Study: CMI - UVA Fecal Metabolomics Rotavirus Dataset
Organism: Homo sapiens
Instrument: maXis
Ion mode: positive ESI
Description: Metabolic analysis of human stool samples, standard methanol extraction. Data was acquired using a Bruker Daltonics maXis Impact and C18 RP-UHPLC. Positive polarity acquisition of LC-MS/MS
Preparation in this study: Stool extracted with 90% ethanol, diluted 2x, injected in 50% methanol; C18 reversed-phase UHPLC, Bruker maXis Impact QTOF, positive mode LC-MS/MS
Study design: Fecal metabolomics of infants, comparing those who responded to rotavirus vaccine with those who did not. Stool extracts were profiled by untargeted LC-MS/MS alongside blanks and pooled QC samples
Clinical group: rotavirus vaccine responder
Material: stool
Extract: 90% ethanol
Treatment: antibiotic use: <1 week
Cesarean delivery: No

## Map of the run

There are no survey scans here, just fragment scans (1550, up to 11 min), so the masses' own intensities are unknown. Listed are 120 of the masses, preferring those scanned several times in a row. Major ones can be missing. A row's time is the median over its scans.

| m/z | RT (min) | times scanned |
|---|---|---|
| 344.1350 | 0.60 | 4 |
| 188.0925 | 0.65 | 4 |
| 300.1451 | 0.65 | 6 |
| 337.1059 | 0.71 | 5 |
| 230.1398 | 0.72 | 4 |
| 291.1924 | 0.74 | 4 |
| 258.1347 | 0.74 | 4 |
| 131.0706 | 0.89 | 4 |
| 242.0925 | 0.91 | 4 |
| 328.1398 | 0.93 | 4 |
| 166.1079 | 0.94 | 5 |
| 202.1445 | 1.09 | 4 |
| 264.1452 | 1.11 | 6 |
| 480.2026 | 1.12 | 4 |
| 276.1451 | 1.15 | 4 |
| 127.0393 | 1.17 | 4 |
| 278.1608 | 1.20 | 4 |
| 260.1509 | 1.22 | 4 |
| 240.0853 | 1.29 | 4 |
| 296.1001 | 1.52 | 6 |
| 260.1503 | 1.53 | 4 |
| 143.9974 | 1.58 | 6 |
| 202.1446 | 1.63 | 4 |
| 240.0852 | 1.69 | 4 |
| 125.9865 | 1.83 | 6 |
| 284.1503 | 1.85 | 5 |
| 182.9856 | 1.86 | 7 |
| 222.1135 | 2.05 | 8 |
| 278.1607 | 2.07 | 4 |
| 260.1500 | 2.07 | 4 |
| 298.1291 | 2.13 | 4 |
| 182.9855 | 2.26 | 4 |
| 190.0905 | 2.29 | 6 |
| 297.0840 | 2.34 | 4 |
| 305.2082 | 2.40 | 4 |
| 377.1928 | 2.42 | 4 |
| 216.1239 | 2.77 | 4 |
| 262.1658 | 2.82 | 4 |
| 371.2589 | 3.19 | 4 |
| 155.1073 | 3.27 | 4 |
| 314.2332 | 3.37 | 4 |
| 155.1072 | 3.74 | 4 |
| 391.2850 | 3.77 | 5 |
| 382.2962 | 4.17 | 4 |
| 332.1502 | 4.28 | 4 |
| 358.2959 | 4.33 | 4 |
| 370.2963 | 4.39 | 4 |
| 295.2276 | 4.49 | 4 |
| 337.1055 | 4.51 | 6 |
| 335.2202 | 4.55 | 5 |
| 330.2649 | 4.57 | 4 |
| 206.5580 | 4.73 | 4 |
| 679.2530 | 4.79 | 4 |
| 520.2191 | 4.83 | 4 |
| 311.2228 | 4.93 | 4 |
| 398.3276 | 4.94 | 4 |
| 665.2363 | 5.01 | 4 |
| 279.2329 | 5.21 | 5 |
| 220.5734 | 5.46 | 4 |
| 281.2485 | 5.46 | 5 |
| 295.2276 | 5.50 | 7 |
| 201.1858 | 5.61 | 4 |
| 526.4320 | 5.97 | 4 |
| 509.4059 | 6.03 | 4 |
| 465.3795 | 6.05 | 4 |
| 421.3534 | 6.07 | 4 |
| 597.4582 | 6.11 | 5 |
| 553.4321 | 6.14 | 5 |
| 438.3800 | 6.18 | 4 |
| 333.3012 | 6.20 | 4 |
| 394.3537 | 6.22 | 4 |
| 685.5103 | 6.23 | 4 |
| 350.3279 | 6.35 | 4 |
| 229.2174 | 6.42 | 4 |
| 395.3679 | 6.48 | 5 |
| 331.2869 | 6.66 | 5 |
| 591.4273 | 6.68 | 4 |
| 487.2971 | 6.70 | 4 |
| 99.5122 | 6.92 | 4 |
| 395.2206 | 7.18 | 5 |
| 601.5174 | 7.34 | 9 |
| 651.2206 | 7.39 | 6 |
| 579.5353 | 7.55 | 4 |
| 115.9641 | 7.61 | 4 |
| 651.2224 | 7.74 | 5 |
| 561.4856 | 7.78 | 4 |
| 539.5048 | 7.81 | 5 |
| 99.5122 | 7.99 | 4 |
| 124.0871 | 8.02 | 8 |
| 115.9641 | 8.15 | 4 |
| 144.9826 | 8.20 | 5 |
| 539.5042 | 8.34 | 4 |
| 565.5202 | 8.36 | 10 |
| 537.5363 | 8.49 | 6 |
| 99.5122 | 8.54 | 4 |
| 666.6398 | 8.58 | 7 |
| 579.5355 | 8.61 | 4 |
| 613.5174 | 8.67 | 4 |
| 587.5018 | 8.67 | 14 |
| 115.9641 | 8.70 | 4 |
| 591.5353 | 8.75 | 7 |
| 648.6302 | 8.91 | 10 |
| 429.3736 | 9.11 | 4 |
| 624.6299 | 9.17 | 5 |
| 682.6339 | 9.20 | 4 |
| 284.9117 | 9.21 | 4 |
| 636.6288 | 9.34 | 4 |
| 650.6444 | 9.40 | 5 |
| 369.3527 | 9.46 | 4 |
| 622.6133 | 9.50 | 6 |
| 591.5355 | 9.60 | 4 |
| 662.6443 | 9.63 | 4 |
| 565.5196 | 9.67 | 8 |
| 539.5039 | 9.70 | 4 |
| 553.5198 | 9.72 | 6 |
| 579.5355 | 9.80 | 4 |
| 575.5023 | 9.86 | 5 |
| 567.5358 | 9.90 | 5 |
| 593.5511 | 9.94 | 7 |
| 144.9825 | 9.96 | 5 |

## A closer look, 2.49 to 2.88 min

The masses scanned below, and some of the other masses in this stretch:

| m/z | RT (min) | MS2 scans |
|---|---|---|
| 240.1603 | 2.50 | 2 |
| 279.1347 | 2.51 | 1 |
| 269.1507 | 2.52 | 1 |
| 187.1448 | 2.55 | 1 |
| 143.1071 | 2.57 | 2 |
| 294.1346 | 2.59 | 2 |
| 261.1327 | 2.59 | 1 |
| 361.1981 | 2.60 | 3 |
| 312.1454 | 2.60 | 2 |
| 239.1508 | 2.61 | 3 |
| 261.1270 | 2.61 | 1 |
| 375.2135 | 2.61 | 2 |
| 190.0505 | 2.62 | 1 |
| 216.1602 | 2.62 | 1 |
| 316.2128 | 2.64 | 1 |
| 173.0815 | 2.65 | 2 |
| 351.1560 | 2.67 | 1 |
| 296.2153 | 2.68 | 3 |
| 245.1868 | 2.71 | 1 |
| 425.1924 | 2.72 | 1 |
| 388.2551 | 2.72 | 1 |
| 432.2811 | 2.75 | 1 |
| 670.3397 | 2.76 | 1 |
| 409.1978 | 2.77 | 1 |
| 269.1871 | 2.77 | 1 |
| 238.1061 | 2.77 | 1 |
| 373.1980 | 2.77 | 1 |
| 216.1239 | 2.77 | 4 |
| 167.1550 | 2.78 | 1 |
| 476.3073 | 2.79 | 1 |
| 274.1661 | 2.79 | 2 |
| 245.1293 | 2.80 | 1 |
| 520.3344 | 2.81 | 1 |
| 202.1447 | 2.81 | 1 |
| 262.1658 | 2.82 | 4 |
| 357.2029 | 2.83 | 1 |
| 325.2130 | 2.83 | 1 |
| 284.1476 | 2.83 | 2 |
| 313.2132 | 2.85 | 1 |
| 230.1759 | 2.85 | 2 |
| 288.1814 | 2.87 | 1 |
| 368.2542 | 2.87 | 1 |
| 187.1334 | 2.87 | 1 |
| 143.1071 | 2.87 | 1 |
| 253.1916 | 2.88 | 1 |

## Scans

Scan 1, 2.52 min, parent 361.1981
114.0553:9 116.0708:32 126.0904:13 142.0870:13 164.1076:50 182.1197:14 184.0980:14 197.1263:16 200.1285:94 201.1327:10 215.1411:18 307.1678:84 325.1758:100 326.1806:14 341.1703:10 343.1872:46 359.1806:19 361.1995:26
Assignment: Best ion formula, uncertain: C16H29N2O7+.
Peak assignments: 361.1995: C16H29N2O7+ precursor; 343.1872: C16H27N2O6+ (H2O lost); 325.1758: C16H25N2O5+ (2 H2O lost); 200.1285: C10H18NO3+ (C6H11NO4 lost); 184.0980: C9H14NO3+ (C7H15NO4 lost); 164.1076: C10H14NO+ (C6H15NO6 lost); 142.0870: C7H12NO2+; 116.0708: C5H10NO2+; 114.0553: C5H8NO2+

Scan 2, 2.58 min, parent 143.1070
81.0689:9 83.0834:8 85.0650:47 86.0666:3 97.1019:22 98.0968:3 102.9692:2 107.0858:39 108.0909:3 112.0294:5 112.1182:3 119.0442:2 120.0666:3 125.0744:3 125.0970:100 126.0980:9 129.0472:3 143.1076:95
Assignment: Composition C8H15O2+; not identified further. This scan alone may not settle the call.
Peak assignments: 143.1076: C8H15O2+ precursor; 125.0970: C8H13O+ (H2O lost); 107.0858: C8H11+ (2 H2O lost); 97.1019: C7H13+ (CH2O2 lost); 85.0650: C5H9O+ (C3H6O lost)
Possible structures for C8H14O2 [M+H]+ (probability): 0.23 CCCC1CCCC(=O)O1; 0.16 4,6-dimethyloxepan-2-one, CC1COC(=O)CC(C)C1; 0.09 gamma-Octanolactone, CCCCC1CCC(=O)O1; 0.07 4-butyloxolan-2-one, CCCCC1COC(=O)C1; 0.45 none of these

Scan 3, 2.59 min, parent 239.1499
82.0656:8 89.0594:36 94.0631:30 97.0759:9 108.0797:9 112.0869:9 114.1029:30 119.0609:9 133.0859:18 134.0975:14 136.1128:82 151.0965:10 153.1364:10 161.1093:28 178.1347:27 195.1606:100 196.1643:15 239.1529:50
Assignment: Composition C11H19N4O2+; not identified further.
Peak assignments: 239.1529: C11H19N4O2+ precursor; 195.1606: C10H19N4+ (CO2 lost); 178.1347: C10H16N3+ (CH3NO2 lost); 136.1128: C9H14N+ (C2H5N3O2 lost); 134.0975: C9H12N+ (C2H7N3O2 lost); 119.0609: C7H7N2+ (C4H12N2O2 lost); 114.1029: C5H12N3+ (C6H7NO2 lost); 112.0869: C5H10N3+ (C6H9NO2 lost); 97.0759: C5H9N2+ (C6H10N2O2 lost); 82.0656: C5H8N+ (C6H11N3O2 lost)

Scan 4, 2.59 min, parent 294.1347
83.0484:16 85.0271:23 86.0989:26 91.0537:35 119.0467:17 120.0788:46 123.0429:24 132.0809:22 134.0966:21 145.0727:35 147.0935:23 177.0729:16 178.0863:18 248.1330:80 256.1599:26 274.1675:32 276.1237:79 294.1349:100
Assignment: Best ion formula, uncertain: C15H20NO5+.

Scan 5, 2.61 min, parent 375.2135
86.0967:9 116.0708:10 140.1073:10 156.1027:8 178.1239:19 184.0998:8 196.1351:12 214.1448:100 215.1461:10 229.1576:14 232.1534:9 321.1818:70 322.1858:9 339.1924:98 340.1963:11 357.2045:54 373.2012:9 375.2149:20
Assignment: Likely formula C17H30N2O7 ([M+H]+, ion C17H31N2O7+).
Peak assignments: 375.2149: C17H31N2O7+ precursor; 357.2045: C17H29N2O6+ (H2O lost); 339.1924: C17H27N2O5+ (2 H2O lost); 321.1818: C17H25N2O4+ (3 H2O lost); 214.1448: C11H20NO3+ (C6H11NO4 lost); 178.1239: C11H16NO+ (C6H15NO6 lost); 156.1027: C8H14NO2+; 140.1073: C8H14NO+; 116.0708: C5H10NO2+; 86.0967: C5H12N+

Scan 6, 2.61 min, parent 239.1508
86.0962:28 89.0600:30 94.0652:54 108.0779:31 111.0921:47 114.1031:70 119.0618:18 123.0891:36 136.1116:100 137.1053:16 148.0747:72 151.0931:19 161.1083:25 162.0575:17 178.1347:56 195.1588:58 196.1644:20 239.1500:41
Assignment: Best ion formula, uncertain: C11H19N4O2+.
Peak assignments: 239.1500: C11H19N4O2+ precursor; 178.1347: C10H16N3+ (CH3NO2 lost); 161.1083: C10H13N2+ (CH6N2O2 lost); 148.0747: C7H8N4+•; 136.1116: C9H14N+ (C2H5N3O2 lost); 114.1031: C5H12N3+ (C6H7NO2 lost); 111.0921: C6H11N2+ (C5H8N2O2 lost); 94.0652: C6H8N+ (C5H11N3O2 lost); 86.0962: C5H12N+ (C6H7N3O2 lost)

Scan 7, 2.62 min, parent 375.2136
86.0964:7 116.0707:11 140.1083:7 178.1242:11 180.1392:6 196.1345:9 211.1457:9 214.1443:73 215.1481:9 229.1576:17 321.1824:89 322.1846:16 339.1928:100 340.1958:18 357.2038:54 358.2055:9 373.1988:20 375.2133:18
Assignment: Likely formula C17H30N2O7 ([M+H]+, ion C17H31N2O7+).
Peak assignments: 375.2133: C17H31N2O7+ precursor; 357.2038: C17H29N2O6+ (H2O lost); 339.1928: C17H27N2O5+ (2 H2O lost); 321.1824: C17H25N2O4+ (3 H2O lost); 214.1443: C11H20NO3+ (C6H11NO4 lost); 196.1345: C11H18NO2+ (C6H13NO5 lost); 180.1392: C11H18NO+ (C6H13NO6 lost); 140.1083: C8H14NO+; 116.0707: C5H10NO2+; 86.0964: C5H12N+

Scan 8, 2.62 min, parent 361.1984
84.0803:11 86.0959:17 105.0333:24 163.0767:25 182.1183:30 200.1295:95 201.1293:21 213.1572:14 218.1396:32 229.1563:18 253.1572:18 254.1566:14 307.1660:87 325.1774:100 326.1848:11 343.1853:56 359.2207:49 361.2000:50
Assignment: Likely formula C16H28N2O7 ([M+H]+, ion C16H29N2O7+).
Peak assignments: 361.2000: C16H29N2O7+ precursor; 343.1853: C16H27N2O6+ (H2O lost); 326.1848: C16H26N2O5+•; 325.1774: C16H25N2O5+ (2 H2O lost); 307.1660: C16H23N2O4+ (3 H2O lost); 229.1563: C11H21N2O3+ (C5H8O4 lost); 218.1396: C10H20NO4+ (C6H9NO3 lost); 200.1295: C10H18NO3+ (C6H11NO4 lost); 182.1183: C10H16NO2+ (C6H13NO5 lost); 105.0333: C7H5O+; 86.0959: C5H12N+; 84.0803: C5H10N+

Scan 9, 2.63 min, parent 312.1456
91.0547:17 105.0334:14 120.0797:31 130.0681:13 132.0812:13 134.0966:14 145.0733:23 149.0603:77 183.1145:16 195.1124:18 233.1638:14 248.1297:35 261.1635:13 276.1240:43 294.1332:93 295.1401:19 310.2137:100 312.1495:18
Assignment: Best ion formula, uncertain: C15H22NO6+.
Peak assignments: 294.1332: C15H20NO5+ (H2O lost); 276.1240: C15H18NO4+ (2 H2O lost); 248.1297: C14H18NO3+ (CH2O2 + H2O lost); 149.0603: C9H9O2+ (C6H13NO4 lost); 134.0966: C9H12N+ (C6H10O6 lost); 132.0812: C9H10N+ (C6H12O6 lost); 105.0334: C7H5O+; 91.0547: C7H7+

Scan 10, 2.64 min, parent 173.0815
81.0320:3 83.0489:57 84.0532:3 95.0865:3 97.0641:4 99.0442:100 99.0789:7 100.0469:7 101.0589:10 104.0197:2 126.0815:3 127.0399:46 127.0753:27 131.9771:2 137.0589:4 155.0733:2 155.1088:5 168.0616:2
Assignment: Likely formula C8H12O4 ([M+H]+, ion C8H13O4+).
Peak assignments: 127.0753: C7H11O2+ (CH2O2 lost); 127.0399: C6H7O3+ (C2H6O lost); 101.0589: C5H9O2+ (C3H4O2 lost); 99.0442: C5H7O2+ (C3H6O2 lost); 97.0641: C6H9O+ (C2H4O3 lost); 83.0489: C5H7O+ (C3H6O3 lost)

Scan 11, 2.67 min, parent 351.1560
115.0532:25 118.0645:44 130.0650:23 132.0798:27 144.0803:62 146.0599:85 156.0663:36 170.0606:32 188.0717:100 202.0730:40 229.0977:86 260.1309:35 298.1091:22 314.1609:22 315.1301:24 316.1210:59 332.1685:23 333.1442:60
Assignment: Likely formula C17H22N2O6 ([M+H]+, ion C17H23N2O6+).
Peak assignments: 333.1442: C17H21N2O5+ (H2O lost); 298.1091: C17H16NO4+ (2 H2O + NH3 lost); 229.0977: C13H13N2O2+ (C4H10O4 lost); 202.0730: C11H10N2O2+•; 188.0717: C11H10NO2+ (C6H13NO4 lost); 170.0606: C11H8NO+ (C6H15NO5 lost); 156.0663: C7H10NO3+ (C10H13NO3 lost); 146.0599: C9H8NO+; 144.0803: C10H10N+; 130.0650: C9H8N+; 118.0645: C8H8N+

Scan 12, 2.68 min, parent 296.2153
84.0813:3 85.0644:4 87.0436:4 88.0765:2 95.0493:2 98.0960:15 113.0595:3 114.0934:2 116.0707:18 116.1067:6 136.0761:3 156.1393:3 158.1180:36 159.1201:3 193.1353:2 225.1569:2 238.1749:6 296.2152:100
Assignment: Fragments with one fitting formula: 98.0960 C6H12N+, 88.0765 C4H10NO+, 87.0436 C4H7O2+, 84.0813 C5H10N+.

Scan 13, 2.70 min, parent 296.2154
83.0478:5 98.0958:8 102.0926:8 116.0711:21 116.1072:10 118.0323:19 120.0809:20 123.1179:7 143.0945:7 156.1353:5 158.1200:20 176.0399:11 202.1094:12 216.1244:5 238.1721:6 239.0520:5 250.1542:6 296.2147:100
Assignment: Fragments with one fitting formula: 123.1179 C9H15+, 120.0809 C8H10N+, 98.0958 C6H12N+.

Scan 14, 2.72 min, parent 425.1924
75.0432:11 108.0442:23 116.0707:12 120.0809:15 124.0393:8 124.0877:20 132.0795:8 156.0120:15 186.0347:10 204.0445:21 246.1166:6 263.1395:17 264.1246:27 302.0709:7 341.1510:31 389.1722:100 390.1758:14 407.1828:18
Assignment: Likely formula C20H28N2O8 ([M+H]+, ion C20H29N2O8+). Class: Carboxylic acids and derivatives.
Peak assignments: 407.1828: C20H27N2O7+ (H2O lost); 389.1722: C20H25N2O6+ (2 H2O lost); 341.1510: C19H21N2O4+; 264.1246: C14H18NO4+ (C6H11NO4 lost); 263.1395: C14H19N2O3+ (C6H10O5 lost); 124.0393: C6H6NO2+; 120.0809: C8H10N+; 116.0707: C5H10NO2+; 108.0442: C6H6NO+; 75.0432: C3H7O2+
Possible structures for C20H28N2O8 [M+H]+ (probability): 0.11 O=C(CNC(Cc1ccccc1)C(=O)N1CCCC1C(=O)O)C(O)C(O)C(O)CO (in silico); 0.04 O=C(O)C1CCCN1C(=O)C(Cc1ccccc1)NCC1(O)OC(CO)C(O)C1O (in silico); 0.85 none of these

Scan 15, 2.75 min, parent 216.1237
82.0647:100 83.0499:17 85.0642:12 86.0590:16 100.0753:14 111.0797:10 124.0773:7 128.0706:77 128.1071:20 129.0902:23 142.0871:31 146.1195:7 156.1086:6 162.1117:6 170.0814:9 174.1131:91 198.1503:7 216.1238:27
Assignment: Composition C10H18NO4+; not identified further.
Peak assignments: 216.1238: C10H18NO4+ precursor; 174.1131: C8H16NO3+ (C2H2O lost); 170.0814: C8H12NO3+ (C2H6O lost); 142.0871: C7H12NO2+ (C3H6O2 lost); 128.1071: C7H14NO+ (C3H4O3 lost); 128.0706: C6H10NO2+ (C4H8O2 lost); 111.0797: C7H11O+ (C3H7NO3 lost); 100.0753: C5H10NO+ (C5H8O3 lost); 85.0642: C5H9O+ (C5H9NO3 lost); 83.0499: C5H7O+ (C5H11NO3 lost); 82.0647: C5H8N+ (C5H10O4 lost)

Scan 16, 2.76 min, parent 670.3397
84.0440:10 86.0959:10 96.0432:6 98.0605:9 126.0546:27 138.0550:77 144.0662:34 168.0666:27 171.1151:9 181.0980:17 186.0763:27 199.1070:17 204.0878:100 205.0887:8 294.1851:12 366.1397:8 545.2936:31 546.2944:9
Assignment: Fragments with one fitting formula: 168.0666 C8H10NO3+, 144.0662 C6H10NO3+, 98.0605 C5H8NO+, 86.0959 C5H12N+, 84.0440 C4H6NO+.

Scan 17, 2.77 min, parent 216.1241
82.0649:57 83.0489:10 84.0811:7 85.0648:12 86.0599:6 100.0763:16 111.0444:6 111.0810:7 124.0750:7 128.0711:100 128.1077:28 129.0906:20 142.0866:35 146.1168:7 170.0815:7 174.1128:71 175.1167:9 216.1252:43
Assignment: Composition C10H18NO4+; not identified further.
Peak assignments: 216.1252: C10H18NO4+ precursor; 174.1128: C8H16NO3+ (C2H2O lost); 170.0815: C8H12NO3+ (C2H6O lost); 142.0866: C7H12NO2+ (C3H6O2 lost); 129.0906: C7H13O2+ (C3H5NO2 lost); 128.1077: C7H14NO+ (C3H4O3 lost); 128.0711: C6H10NO2+ (C4H8O2 lost); 124.0750: C7H10NO+ (C3H8O3 lost); 111.0810: C7H11O+ (C3H7NO3 lost); 111.0444: C6H7O2+ (C4H11NO2 lost); 100.0763: C5H10NO+ (C5H8O3 lost); 86.0599: C4H8NO+ (C6H10O3 lost); 85.0648: C5H9O+ (C5H9NO3 lost); 84.0811: C5H10N+ (C5H8O4 lost); 83.0489: C5H7O+ (C5H11NO3 lost); 82.0649: C5H8N+ (C5H10O4 lost)

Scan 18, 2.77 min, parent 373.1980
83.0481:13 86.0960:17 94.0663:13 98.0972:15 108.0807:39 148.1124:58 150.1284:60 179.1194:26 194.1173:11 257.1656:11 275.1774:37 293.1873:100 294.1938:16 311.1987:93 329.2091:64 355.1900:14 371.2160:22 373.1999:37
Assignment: Level 4: C17H28N2O7 | [M+H]+.
Peak assignments: 373.1999: C17H29N2O7+ precursor; 329.2091: C16H29N2O5+ (CO2 lost); 311.1987: C16H27N2O4+ (CH2O3 lost); 294.1938: C16H26N2O3+•; 293.1873: C16H25N2O3+ (CH4O4 lost); 275.1774: C16H23N2O2+; 257.1656: C16H21N2O+; 194.1173: C11H16NO2+ (C6H13NO5 lost); 150.1284: C10H16N+; 148.1124: C10H14N+; 108.0807: C7H10N+; 98.0972: C6H12N+; 94.0663: C6H8N+; 86.0960: C5H12N+

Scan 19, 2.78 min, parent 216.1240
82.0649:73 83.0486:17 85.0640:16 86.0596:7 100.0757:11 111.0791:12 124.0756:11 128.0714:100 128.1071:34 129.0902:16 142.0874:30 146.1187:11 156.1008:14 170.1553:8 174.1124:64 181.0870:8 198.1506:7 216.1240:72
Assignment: Composition C10H18NO4+; not identified further.
Peak assignments: 216.1240: C10H18NO4+ precursor; 181.0870: C10H13O3+ (H2O + NH3 lost); 174.1124: C8H16NO3+ (C2H2O lost); 146.1187: C7H16NO2+ (C3H2O2 lost); 142.0874: C7H12NO2+ (C3H6O2 lost); 128.1071: C7H14NO+ (C3H4O3 lost); 128.0714: C6H10NO2+ (C4H8O2 lost); 124.0756: C7H10NO+ (C3H8O3 lost); 100.0757: C5H10NO+ (C5H8O3 lost); 86.0596: C4H8NO+ (C6H10O3 lost); 85.0640: C5H9O+ (C5H9NO3 lost); 83.0486: C5H7O+ (C5H11NO3 lost); 82.0649: C5H8N+ (C5H10O4 lost)

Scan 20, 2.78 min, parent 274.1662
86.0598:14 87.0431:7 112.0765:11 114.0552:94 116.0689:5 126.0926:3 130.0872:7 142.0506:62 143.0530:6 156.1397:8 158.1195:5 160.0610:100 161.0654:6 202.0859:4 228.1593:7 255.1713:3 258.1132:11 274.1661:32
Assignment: Likely formula C13H23NO5 ([M+H]+, ion C13H24NO5+). Class: Carboxylic acids and derivatives.
Peak assignments: 274.1661: C13H24NO5+ precursor; 228.1593: C12H22NO3+ (CH2O2 lost); 160.0610: C6H10NO4+ (C7H14O lost); 142.0506: C6H8NO3+ (C7H16O2 lost); 130.0872: C6H12NO2+ (C7H12O3 lost); 114.0552: C5H8NO2+ (C8H16O3 lost); 112.0765: C6H10NO+ (C7H14O4 lost); 86.0598: C4H8NO+ (C9H16O4 lost)
Possible structures for C13H23NO5 [M+H]+ (probability): 0.21 CCCCCC(=O)CC(NCCCC(=O)O)C(=O)O (in silico); 0.79 none of these

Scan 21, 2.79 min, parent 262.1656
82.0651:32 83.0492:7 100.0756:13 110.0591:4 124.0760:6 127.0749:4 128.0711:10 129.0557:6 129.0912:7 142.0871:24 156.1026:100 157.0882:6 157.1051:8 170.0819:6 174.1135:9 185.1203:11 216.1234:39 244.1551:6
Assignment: Likely formula C12H23NO5 ([M+H]+, ion C12H24NO5+). Class: Carboxylic acids and derivatives.
Peak assignments: 244.1551: C12H22NO4+ (H2O lost); 216.1234: C10H18NO4+ (C2H6O lost); 174.1135: C8H16NO3+ (C4H8O2 lost); 156.1026: C8H14NO2+ (C4H10O3 lost); 142.0871: C7H12NO2+ (C5H12O3 lost); 129.0912: C7H13O2+ (C5H11NO3 lost); 129.0557: C6H9O3+ (C6H15NO2 lost); 128.0711: C6H10NO2+ (C6H14O3 lost); 127.0749: C7H11O2+ (C5H13NO3 lost); 124.0760: C7H10NO+; 100.0756: C5H10NO+ (C7H14O4 lost); 83.0492: C5H7O+ (C7H17NO4 lost); 82.0651: C5H8N+ (C7H16O5 lost)

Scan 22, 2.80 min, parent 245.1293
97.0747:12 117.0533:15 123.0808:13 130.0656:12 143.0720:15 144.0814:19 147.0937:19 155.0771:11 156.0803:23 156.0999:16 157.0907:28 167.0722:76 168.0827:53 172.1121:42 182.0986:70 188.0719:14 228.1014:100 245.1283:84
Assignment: Fragments with one fitting formula: 172.1121 C12H14N+, 156.0803 C11H10N+, 144.0814 C10H10N+, 130.0656 C9H8N+, 123.0808 C8H11O+.

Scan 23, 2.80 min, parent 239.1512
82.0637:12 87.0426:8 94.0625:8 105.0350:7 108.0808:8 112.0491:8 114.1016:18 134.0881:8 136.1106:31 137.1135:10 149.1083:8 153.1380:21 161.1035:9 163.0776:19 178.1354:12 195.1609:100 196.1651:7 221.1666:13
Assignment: Composition C11H19N4O2+; not identified further. This scan alone may not settle the call.
Peak assignments: 195.1609: C10H19N4+ (CO2 lost); 161.1035: C5H13N4O2+ (C6H6 lost); 153.1380: C9H17N2+ (C2H2N2O2 lost); 149.1083: C9H13N2+ (C2H6N2O2 lost); 108.0808: C7H10N+ (C4H9N3O2 lost)

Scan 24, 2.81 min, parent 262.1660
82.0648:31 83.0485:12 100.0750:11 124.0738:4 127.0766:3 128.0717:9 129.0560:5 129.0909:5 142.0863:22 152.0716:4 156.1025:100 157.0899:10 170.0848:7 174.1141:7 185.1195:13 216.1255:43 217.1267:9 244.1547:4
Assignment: Likely formula C12H23NO5 ([M+H]+, ion C12H24NO5+). Class: Carboxylic acids and derivatives.
Peak assignments: 244.1547: C12H22NO4+ (H2O lost); 156.1025: C8H14NO2+ (C4H10O3 lost); 142.0863: C7H12NO2+ (C5H12O3 lost); 129.0909: C7H13O2+ (C5H11NO3 lost); 128.0717: C6H10NO2+ (C6H14O3 lost); 100.0750: C5H10NO+ (C7H14O4 lost); 83.0485: C5H7O+ (C7H17NO4 lost); 82.0648: C5H8N+ (C7H16O5 lost)

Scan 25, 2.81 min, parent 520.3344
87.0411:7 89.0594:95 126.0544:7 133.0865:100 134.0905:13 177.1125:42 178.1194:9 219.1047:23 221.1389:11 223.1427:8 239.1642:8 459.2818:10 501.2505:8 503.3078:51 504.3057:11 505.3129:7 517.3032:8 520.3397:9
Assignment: Composition C22H50NO12+; not identified further. Class: Organooxygen compounds.
Peak assignments: 520.3397: C22H50NO12+ precursor; 503.3078: C22H47O12+ (NH3 lost); 459.2818: C20H43O11+ (C2H7NO lost); 239.1642: C14H23O3+; 221.1389: C10H21O5+; 219.1047: C16H13N+•; 177.1125: C8H17O4+; 133.0865: C6H13O3+; 89.0594: C4H9O2+

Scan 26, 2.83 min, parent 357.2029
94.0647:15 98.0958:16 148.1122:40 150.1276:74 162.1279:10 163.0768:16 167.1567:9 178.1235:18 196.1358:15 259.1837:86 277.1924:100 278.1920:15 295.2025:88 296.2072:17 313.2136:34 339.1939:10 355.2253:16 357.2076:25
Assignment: Best ion formula, uncertain: C17H29N2O6+.
Peak assignments: 339.1939: C17H27N2O5+ (H2O lost); 313.2136: C16H29N2O4+ (CO2 lost); 295.2025: C16H27N2O3+ (CH2O3 lost); 277.1924: C16H25N2O2+ (CH4O4 lost); 178.1235: C11H16NO+ (C6H13NO5 lost); 162.1279: C11H16N+ (C6H13NO6 lost); 150.1276: C10H16N+; 148.1122: C10H14N+; 98.0958: C6H12N+; 94.0647: C6H8N+

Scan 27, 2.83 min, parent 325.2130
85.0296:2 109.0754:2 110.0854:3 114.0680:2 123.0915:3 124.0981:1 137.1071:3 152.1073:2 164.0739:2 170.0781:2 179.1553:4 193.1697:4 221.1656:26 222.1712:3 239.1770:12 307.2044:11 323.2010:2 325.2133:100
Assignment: Best ion formula, uncertain: C17H29N2O4+.
Peak assignments: 325.2133: C17H29N2O4+ precursor; 239.1770: C13H23N2O2+ (C4H6O2 lost); 221.1656: C13H21N2O+ (C4H8O3 lost); 193.1697: C12H21N2+ (C5H8O4 lost); 179.1553: C11H19N2+ (C6H10O4 lost); 152.1073: C9H14NO+ (C8H15NO3 lost); 137.1071: C8H13N2+ (C9H16O4 lost); 123.0915: C7H11N2+; 109.0754: C6H9N2+

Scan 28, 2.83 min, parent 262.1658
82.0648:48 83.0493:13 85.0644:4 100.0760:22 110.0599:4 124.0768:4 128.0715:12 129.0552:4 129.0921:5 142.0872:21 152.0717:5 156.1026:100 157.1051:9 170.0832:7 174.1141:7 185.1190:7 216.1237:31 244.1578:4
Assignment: Likely formula C12H23NO5 ([M+H]+, ion C12H24NO5+). Class: Carboxylic acids and derivatives.
Peak assignments: 216.1237: C10H18NO4+ (C2H6O lost); 156.1026: C8H14NO2+ (C4H10O3 lost); 142.0872: C7H12NO2+ (C5H12O3 lost); 129.0921: C7H13O2+ (C5H11NO3 lost); 128.0715: C6H10NO2+ (C6H14O3 lost); 110.0599: C6H8NO+; 100.0760: C5H10NO+ (C7H14O4 lost); 85.0644: C5H9O+ (C7H15NO4 lost); 83.0493: C5H7O+ (C7H17NO4 lost); 82.0648: C5H8N+ (C7H16O5 lost)

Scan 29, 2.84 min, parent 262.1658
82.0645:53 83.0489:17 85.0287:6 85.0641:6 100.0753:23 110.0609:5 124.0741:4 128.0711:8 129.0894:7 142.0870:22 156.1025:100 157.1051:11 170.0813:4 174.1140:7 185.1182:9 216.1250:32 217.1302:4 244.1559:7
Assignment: Likely formula C12H23NO5 ([M+H]+, ion C12H24NO5+). Class: Carboxylic acids and derivatives.
Peak assignments: 244.1559: C12H22NO4+ (H2O lost); 185.1182: C10H17O3+ (C2H7NO2 lost); 156.1025: C8H14NO2+ (C4H10O3 lost); 142.0870: C7H12NO2+ (C5H12O3 lost); 128.0711: C6H10NO2+ (C6H14O3 lost); 110.0609: C6H8NO+; 100.0753: C5H10NO+ (C7H14O4 lost); 85.0641: C5H9O+ (C7H15NO4 lost); 85.0287: C4H5O2+ (C8H19NO3 lost); 83.0489: C5H7O+ (C7H17NO4 lost); 82.0645: C5H8N+ (C7H16O5 lost)

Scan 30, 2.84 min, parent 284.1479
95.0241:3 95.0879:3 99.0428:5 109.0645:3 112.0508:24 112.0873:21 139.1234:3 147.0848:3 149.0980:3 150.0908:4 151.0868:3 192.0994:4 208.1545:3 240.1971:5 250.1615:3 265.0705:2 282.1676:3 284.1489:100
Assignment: Comes out with scan 21, and together they fit one molecule, C12H23NO5, as [M+H]+ there and [M+Na]+ here. Without that clue: Fragments with one fitting formula: 139.1234 C8H15N2+, 112.0508 C4H6N3O+, 95.0241 C4H3N2O+.

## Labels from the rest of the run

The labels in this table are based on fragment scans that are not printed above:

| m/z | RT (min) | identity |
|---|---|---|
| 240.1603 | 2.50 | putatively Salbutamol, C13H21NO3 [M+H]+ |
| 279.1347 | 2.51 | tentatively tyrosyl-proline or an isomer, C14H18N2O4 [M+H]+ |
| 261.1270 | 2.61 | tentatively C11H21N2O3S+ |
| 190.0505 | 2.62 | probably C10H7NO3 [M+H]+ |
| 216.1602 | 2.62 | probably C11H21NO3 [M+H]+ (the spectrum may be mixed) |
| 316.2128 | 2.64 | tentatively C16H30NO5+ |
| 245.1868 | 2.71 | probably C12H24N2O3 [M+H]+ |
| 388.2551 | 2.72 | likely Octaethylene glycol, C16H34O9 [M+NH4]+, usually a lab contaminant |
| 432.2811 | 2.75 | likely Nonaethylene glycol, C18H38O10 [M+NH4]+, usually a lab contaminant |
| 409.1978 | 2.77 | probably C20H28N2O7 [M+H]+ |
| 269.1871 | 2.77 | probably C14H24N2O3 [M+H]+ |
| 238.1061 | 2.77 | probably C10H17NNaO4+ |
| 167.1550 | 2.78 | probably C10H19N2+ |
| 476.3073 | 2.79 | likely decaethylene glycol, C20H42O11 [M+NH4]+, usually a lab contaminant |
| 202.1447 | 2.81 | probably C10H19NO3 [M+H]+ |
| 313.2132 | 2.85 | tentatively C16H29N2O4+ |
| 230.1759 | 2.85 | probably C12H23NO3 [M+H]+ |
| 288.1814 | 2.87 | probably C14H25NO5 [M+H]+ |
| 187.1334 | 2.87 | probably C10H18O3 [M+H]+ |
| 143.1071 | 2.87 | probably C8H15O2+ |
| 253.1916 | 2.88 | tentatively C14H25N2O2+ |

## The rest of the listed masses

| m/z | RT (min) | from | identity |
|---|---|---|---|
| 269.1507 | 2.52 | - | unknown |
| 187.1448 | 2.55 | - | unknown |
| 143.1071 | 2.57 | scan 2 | probably C8H15O2+ |
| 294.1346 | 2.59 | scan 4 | tentatively C15H20NO5+ |
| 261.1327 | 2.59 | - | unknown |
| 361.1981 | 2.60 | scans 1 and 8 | probably C16H28N2O7 [M+H]+ |
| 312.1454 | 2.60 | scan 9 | tentatively C15H22NO6+ |
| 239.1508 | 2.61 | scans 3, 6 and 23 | C11H19N4O2+ |
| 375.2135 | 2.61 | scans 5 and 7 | probably C17H30N2O7 [M+H]+ |
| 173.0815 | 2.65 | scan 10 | probably C8H12O4 [M+H]+ |
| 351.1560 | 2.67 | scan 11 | probably C17H22N2O6 [M+H]+ |
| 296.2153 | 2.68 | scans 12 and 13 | unknown |
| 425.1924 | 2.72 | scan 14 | probably C20H28N2O8 [M+H]+ |
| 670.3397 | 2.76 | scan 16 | unknown |
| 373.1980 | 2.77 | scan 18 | probably C17H28N2O7 [M+H]+ |
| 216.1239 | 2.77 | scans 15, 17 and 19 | C10H18NO4+ |
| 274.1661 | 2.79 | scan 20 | probably C13H23NO5 [M+H]+ |
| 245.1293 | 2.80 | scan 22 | unknown |
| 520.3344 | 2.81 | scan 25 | C22H50NO12+ |
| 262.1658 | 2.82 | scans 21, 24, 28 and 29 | probably C12H23NO5 [M+H]+ |
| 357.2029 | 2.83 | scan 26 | tentatively C17H29N2O6+ |
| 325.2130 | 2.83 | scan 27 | tentatively C17H29N2O4+ |
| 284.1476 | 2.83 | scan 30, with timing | probably [M+Na]+ of the molecule that gives 262.1658 (C12H23NO5) |
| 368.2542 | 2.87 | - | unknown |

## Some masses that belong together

- At 2.82 min, 2 masses probably come from one molecule, C12H23NO5: 262.1658 [M+H]+ and 284.1476 [M+Na]+.